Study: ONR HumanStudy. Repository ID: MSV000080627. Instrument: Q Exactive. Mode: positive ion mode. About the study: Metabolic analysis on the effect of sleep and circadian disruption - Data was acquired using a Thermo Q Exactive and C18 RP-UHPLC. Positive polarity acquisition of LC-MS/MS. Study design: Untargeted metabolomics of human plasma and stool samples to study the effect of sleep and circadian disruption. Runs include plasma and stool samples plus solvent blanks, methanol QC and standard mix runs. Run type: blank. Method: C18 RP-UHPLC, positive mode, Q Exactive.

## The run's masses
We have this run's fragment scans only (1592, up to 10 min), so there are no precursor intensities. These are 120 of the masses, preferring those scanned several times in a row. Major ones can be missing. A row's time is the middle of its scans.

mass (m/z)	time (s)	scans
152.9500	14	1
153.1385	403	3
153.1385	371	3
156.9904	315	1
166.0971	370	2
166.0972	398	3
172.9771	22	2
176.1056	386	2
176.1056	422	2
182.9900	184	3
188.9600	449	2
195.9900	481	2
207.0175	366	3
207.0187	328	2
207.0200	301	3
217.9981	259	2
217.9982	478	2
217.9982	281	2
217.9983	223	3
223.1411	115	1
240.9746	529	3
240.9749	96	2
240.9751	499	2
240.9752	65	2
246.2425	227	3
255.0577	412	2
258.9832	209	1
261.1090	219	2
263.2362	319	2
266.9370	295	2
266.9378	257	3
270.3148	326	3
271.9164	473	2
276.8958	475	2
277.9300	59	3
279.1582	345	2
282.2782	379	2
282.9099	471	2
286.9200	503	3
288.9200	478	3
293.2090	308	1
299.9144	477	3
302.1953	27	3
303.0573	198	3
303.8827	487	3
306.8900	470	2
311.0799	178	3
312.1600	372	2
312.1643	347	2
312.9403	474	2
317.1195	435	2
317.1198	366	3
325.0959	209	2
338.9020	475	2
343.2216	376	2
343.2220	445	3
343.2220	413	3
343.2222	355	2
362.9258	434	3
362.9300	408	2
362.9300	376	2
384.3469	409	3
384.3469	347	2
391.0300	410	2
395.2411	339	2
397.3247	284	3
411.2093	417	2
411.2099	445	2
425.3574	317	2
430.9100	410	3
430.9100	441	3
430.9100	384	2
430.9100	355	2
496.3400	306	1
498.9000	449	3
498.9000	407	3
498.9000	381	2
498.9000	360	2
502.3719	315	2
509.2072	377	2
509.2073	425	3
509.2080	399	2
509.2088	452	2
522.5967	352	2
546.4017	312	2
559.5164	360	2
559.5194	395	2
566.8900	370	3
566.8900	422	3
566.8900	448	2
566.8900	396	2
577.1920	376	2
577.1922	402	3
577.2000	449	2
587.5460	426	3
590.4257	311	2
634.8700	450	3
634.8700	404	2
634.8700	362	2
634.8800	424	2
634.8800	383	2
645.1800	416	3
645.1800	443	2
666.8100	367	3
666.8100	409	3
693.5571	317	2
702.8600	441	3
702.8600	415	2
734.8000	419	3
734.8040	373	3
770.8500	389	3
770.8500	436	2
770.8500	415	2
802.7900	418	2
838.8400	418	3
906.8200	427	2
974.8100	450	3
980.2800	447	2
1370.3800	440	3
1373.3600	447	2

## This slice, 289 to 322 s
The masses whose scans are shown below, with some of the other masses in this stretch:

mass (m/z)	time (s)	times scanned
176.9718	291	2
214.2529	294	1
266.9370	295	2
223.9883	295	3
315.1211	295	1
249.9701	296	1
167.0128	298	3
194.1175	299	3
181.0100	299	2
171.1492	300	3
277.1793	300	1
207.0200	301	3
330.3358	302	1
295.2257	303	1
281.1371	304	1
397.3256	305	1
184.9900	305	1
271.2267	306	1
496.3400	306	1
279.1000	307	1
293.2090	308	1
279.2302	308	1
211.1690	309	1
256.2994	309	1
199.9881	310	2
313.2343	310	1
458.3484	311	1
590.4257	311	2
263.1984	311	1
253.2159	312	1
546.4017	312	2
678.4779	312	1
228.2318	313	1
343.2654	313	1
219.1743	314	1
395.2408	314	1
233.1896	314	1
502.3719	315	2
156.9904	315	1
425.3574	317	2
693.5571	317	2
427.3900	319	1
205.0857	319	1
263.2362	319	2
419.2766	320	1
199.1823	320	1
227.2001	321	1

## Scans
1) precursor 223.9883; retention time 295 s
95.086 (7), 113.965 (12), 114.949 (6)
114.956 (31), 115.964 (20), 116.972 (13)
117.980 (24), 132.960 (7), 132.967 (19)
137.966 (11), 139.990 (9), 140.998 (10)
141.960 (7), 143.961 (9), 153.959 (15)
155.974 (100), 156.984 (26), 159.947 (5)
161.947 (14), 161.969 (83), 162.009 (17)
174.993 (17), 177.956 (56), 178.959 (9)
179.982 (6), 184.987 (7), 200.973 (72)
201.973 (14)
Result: Reads as inorganic or metal-containing ion. A better scan would help confirm this. (p = 0.78)

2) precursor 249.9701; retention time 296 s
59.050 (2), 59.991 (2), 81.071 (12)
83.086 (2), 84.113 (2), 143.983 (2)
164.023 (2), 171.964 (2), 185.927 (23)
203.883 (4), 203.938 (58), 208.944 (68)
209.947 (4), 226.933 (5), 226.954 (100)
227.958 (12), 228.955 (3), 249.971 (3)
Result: Reads as inorganic or metal-containing ion. (p = 0.80)

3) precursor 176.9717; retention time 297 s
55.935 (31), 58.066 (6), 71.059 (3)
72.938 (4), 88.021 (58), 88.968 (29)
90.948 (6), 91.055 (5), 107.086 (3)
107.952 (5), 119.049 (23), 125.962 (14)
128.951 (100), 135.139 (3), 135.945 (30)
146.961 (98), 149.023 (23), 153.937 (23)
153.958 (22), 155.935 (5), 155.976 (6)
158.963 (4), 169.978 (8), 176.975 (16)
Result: Reads as inorganic or metal-containing ion. (p = 0.80)

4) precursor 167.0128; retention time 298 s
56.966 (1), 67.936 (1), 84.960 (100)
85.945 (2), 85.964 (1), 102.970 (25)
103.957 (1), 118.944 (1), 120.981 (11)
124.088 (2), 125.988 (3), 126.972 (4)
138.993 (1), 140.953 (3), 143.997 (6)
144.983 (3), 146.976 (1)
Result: Reads as inorganic or metal-containing ion. (p = 0.80)

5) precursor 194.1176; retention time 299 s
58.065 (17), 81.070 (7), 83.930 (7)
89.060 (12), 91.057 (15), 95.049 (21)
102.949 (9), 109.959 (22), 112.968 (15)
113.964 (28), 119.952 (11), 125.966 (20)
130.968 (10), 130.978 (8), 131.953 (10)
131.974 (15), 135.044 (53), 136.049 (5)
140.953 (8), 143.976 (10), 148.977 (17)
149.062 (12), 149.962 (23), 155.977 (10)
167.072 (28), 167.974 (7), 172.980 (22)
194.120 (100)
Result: Losses from the precursor: C3H9N to 135.044.

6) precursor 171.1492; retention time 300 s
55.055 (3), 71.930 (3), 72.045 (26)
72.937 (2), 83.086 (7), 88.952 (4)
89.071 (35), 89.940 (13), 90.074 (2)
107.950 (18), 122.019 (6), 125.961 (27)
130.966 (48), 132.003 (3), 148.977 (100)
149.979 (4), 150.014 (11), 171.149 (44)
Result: Tentative composition C9H19N2O+. Some main peaks are unassigned, so the spectrum may be mixed.

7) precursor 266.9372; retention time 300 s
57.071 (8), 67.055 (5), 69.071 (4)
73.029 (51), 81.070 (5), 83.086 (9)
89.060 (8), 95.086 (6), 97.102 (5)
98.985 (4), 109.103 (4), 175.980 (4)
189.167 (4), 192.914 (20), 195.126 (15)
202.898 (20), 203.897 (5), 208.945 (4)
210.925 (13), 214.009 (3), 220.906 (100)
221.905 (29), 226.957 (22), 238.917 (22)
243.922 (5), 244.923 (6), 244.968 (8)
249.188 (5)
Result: Reads as inorganic or metal-containing ion. (p = 0.80)

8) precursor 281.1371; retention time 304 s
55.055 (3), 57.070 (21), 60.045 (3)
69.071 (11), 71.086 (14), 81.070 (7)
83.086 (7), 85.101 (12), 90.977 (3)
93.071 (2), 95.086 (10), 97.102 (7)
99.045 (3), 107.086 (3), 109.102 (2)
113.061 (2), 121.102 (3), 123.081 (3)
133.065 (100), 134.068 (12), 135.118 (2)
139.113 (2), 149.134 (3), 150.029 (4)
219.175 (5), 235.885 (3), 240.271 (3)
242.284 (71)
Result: Tentative composition C15H21O5+. A better scan would help confirm this. (p = 0.77).
Annotated peaks: 57.070 C4H9+; 69.071 C5H9+; 71.086 C5H11+; 81.070 C6H9+; 83.086 C6H11+ loss of C9H10O5; 85.101 C6H13+ loss of C9H8O5; 95.086 C7H11+ loss of C8H10O5; 97.102 C7H13+ loss of C8H8O5; 133.065 C9H9O+ loss of C6H12O4

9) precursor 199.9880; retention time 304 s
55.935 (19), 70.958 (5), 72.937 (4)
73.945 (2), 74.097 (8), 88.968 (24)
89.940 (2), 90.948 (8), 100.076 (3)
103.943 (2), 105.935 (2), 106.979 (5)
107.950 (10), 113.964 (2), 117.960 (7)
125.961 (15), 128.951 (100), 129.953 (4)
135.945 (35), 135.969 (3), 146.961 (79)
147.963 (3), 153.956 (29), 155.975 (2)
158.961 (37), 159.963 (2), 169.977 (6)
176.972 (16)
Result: Reads as inorganic or metal-containing ion. (p = 0.80)

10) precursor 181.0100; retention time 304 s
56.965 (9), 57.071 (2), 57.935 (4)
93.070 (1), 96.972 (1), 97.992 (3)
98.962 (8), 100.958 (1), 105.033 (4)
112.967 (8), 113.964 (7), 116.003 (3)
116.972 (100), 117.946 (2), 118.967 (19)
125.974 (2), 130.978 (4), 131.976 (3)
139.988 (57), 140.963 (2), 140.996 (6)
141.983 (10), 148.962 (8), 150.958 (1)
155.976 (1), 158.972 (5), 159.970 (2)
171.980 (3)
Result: Reads as inorganic or metal-containing ion. (p = 0.80)

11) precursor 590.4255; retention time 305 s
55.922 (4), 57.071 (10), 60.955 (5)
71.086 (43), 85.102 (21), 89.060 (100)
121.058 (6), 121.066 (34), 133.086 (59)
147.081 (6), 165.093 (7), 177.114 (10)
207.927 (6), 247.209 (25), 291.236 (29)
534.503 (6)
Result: [M+NH4]+ of C31H56O9; a weak lead is CCCCCCCCCc1ccc(OCCOCCOCCOCCOCCOCCOCCOCCO)cc1 or something close to it. (p = 0.53). Class: Phenol ethers.
Annotated peaks: 57.071 C4H9+; 71.086 C5H11+; 85.102 C6H13+; 147.081 C10H11O+
Ranked candidates for C31H56O9 [M+NH4]+: CCCCCCCCCc1ccc(OCCOCCOCCOCCOCCOCCOCCOCCO)cc1 (42%); CCCCCCC(C)(C)c1ccc(OCCOCCOCCOCCOCCOCCOCCOCCO)cc1 (7%); CCC(C)CCC(CC)c1ccc(OCCOCCOCCOCCOCCOCCOCCOCCO)cc1 (3%); none of these (48%)

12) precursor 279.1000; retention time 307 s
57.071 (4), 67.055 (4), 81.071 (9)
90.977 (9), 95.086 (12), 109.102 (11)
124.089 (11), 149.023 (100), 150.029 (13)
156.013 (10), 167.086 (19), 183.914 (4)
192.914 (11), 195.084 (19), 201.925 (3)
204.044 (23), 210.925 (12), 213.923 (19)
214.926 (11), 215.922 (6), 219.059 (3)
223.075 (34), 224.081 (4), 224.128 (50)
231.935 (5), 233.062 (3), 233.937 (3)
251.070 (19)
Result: Losses from the precursor: C2H4 to 251.070.

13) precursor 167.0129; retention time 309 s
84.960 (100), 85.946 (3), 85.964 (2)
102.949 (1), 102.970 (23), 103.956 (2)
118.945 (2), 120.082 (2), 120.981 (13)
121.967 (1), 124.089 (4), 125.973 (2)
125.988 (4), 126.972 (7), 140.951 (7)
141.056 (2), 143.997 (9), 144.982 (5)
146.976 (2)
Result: Reads as inorganic or metal-containing ion. (p = 0.80)

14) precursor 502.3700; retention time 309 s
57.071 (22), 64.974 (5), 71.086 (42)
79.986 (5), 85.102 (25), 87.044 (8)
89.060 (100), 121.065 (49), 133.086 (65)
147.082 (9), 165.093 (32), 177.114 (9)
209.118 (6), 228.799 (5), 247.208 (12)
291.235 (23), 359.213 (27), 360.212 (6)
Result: Ion C27H52NO7+, likely [M+NH4]+ of C27H48O7; structure open. (p = 0.96).
Annotated peaks: 57.071 C4H9+; 71.086 C5H11+; 85.102 C6H13+; 87.044 C4H7O2+; 121.065 C8H9O+; 147.082 C10H11O+; 209.118 C12H17O3+
Ranked candidates for C27H48O7 [M+NH4]+: CCCCCCC(C)(C)c1ccc(OCCOCCOCCOCCOCCOCCO)cc1 (21%); CCCCCCCCCc1ccc(OCCOCCOCCOCCOCCOCCO)cc1 (14%); none of these (65%)

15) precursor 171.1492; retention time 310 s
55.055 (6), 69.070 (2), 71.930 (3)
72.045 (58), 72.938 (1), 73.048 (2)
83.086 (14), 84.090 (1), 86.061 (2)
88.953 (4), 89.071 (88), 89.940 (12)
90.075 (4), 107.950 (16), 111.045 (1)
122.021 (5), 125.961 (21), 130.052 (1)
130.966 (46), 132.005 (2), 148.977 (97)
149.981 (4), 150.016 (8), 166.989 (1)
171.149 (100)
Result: Tentative composition C9H19N2O+.

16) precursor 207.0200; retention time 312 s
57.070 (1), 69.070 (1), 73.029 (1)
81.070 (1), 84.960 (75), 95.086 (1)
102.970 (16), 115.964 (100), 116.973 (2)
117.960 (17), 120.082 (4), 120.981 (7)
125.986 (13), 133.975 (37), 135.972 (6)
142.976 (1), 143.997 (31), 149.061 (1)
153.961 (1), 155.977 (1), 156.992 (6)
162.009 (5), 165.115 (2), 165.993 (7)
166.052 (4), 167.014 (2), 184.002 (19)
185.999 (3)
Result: Reads as inorganic or metal-containing ion. (p = 0.80)

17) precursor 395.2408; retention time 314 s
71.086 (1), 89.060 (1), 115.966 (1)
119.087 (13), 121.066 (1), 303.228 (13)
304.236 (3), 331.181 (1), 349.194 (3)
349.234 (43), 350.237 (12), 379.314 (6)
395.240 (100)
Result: Tentative composition C20H36NaO6+. A better scan would help confirm this. (p = 0.72).
Annotated peaks: 303.228 C18H32NaO2+ loss of C2H4O4; 349.234 C19H34NaO4+ loss of CH2O2; 395.240 C20H36NaO6+ precursor

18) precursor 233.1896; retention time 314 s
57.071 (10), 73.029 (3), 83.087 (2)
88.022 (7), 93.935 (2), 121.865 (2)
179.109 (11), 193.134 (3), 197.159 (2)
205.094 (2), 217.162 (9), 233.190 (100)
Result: The ion is C16H25O+. A better scan would help confirm this.

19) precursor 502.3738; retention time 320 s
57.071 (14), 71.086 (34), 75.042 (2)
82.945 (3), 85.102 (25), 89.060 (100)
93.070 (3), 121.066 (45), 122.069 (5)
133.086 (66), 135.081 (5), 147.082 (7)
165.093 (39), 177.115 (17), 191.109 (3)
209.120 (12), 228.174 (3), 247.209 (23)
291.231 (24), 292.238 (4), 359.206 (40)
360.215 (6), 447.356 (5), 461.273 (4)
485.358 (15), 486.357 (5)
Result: Ion C27H52NO7+, likely [M+NH4]+ of C27H48O7; structure open. (p = 0.96). Class: Benzene and substituted derivatives.
Annotated peaks: 57.071 C4H9+; 71.086 C5H11+; 85.102 C6H13+; 135.081 C9H11O+; 147.082 C10H11O+; 359.206 C18H31O7+ loss of C9H21N
Ranked candidates for C27H48O7 [M+NH4]+: CCCCCCC(C)(C)c1ccc(OCCOCCOCCOCCOCCOCCO)cc1 (21%); CCCCCCCCCc1ccc(OCCOCCOCCOCCOCCOCCO)cc1 (14%); none of these (65%)

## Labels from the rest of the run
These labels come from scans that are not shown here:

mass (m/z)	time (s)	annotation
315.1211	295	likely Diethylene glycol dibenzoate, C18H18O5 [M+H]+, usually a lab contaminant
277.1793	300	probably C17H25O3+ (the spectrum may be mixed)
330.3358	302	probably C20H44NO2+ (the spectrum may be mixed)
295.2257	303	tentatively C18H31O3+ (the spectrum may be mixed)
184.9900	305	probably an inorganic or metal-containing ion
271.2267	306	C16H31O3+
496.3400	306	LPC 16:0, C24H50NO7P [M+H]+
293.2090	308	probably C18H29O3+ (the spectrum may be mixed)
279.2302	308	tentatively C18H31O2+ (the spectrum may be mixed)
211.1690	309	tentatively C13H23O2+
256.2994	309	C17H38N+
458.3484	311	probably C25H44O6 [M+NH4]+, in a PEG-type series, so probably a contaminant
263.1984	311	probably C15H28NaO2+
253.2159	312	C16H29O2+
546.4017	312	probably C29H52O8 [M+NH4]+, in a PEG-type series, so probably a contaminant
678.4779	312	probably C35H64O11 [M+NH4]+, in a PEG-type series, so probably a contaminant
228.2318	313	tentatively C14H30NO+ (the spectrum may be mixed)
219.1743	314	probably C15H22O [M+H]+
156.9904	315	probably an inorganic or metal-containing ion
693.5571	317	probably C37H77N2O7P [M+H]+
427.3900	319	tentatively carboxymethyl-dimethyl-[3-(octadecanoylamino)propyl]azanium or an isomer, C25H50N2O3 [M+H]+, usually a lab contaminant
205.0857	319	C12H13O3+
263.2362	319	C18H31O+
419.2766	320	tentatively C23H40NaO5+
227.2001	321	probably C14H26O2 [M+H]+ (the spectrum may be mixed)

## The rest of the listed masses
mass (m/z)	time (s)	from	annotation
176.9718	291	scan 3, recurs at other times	probably an inorganic or metal-containing ion (perhaps background, or a peak's tail)
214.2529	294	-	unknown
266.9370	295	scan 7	probably an inorganic or metal-containing ion
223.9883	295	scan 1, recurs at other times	probably an inorganic or metal-containing ion (perhaps background, or a peak's tail)
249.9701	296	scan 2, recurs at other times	probably an inorganic or metal-containing ion (perhaps background, or a peak's tail)
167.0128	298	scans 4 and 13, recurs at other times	probably an inorganic or metal-containing ion (perhaps background, or a peak's tail)
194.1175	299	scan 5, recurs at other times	unknown (perhaps background, or a peak's tail)
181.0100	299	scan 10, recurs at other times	probably an inorganic or metal-containing ion (perhaps background, or a peak's tail)
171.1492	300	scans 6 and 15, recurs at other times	tentatively C9H19N2O+ (the spectrum may be mixed) (perhaps background, or a peak's tail)
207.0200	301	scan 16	probably an inorganic or metal-containing ion
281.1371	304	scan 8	tentatively C15H21O5+
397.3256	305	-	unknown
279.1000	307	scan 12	unknown
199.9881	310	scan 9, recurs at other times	probably an inorganic or metal-containing ion (perhaps background, or a peak's tail)
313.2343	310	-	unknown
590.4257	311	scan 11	tentatively CCCCCCCCCc1ccc(OCCOCCOCCOCCOCCOCCOCCOCCO)cc1 or an isomer, C31H56O9 [M+NH4]+, usually a lab contaminant
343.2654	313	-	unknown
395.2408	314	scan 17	tentatively C20H36NaO6+
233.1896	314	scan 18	probably C16H25O+
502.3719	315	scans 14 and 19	probably C27H48O7 [M+NH4]+, in a PEG-type series, so probably a contaminant
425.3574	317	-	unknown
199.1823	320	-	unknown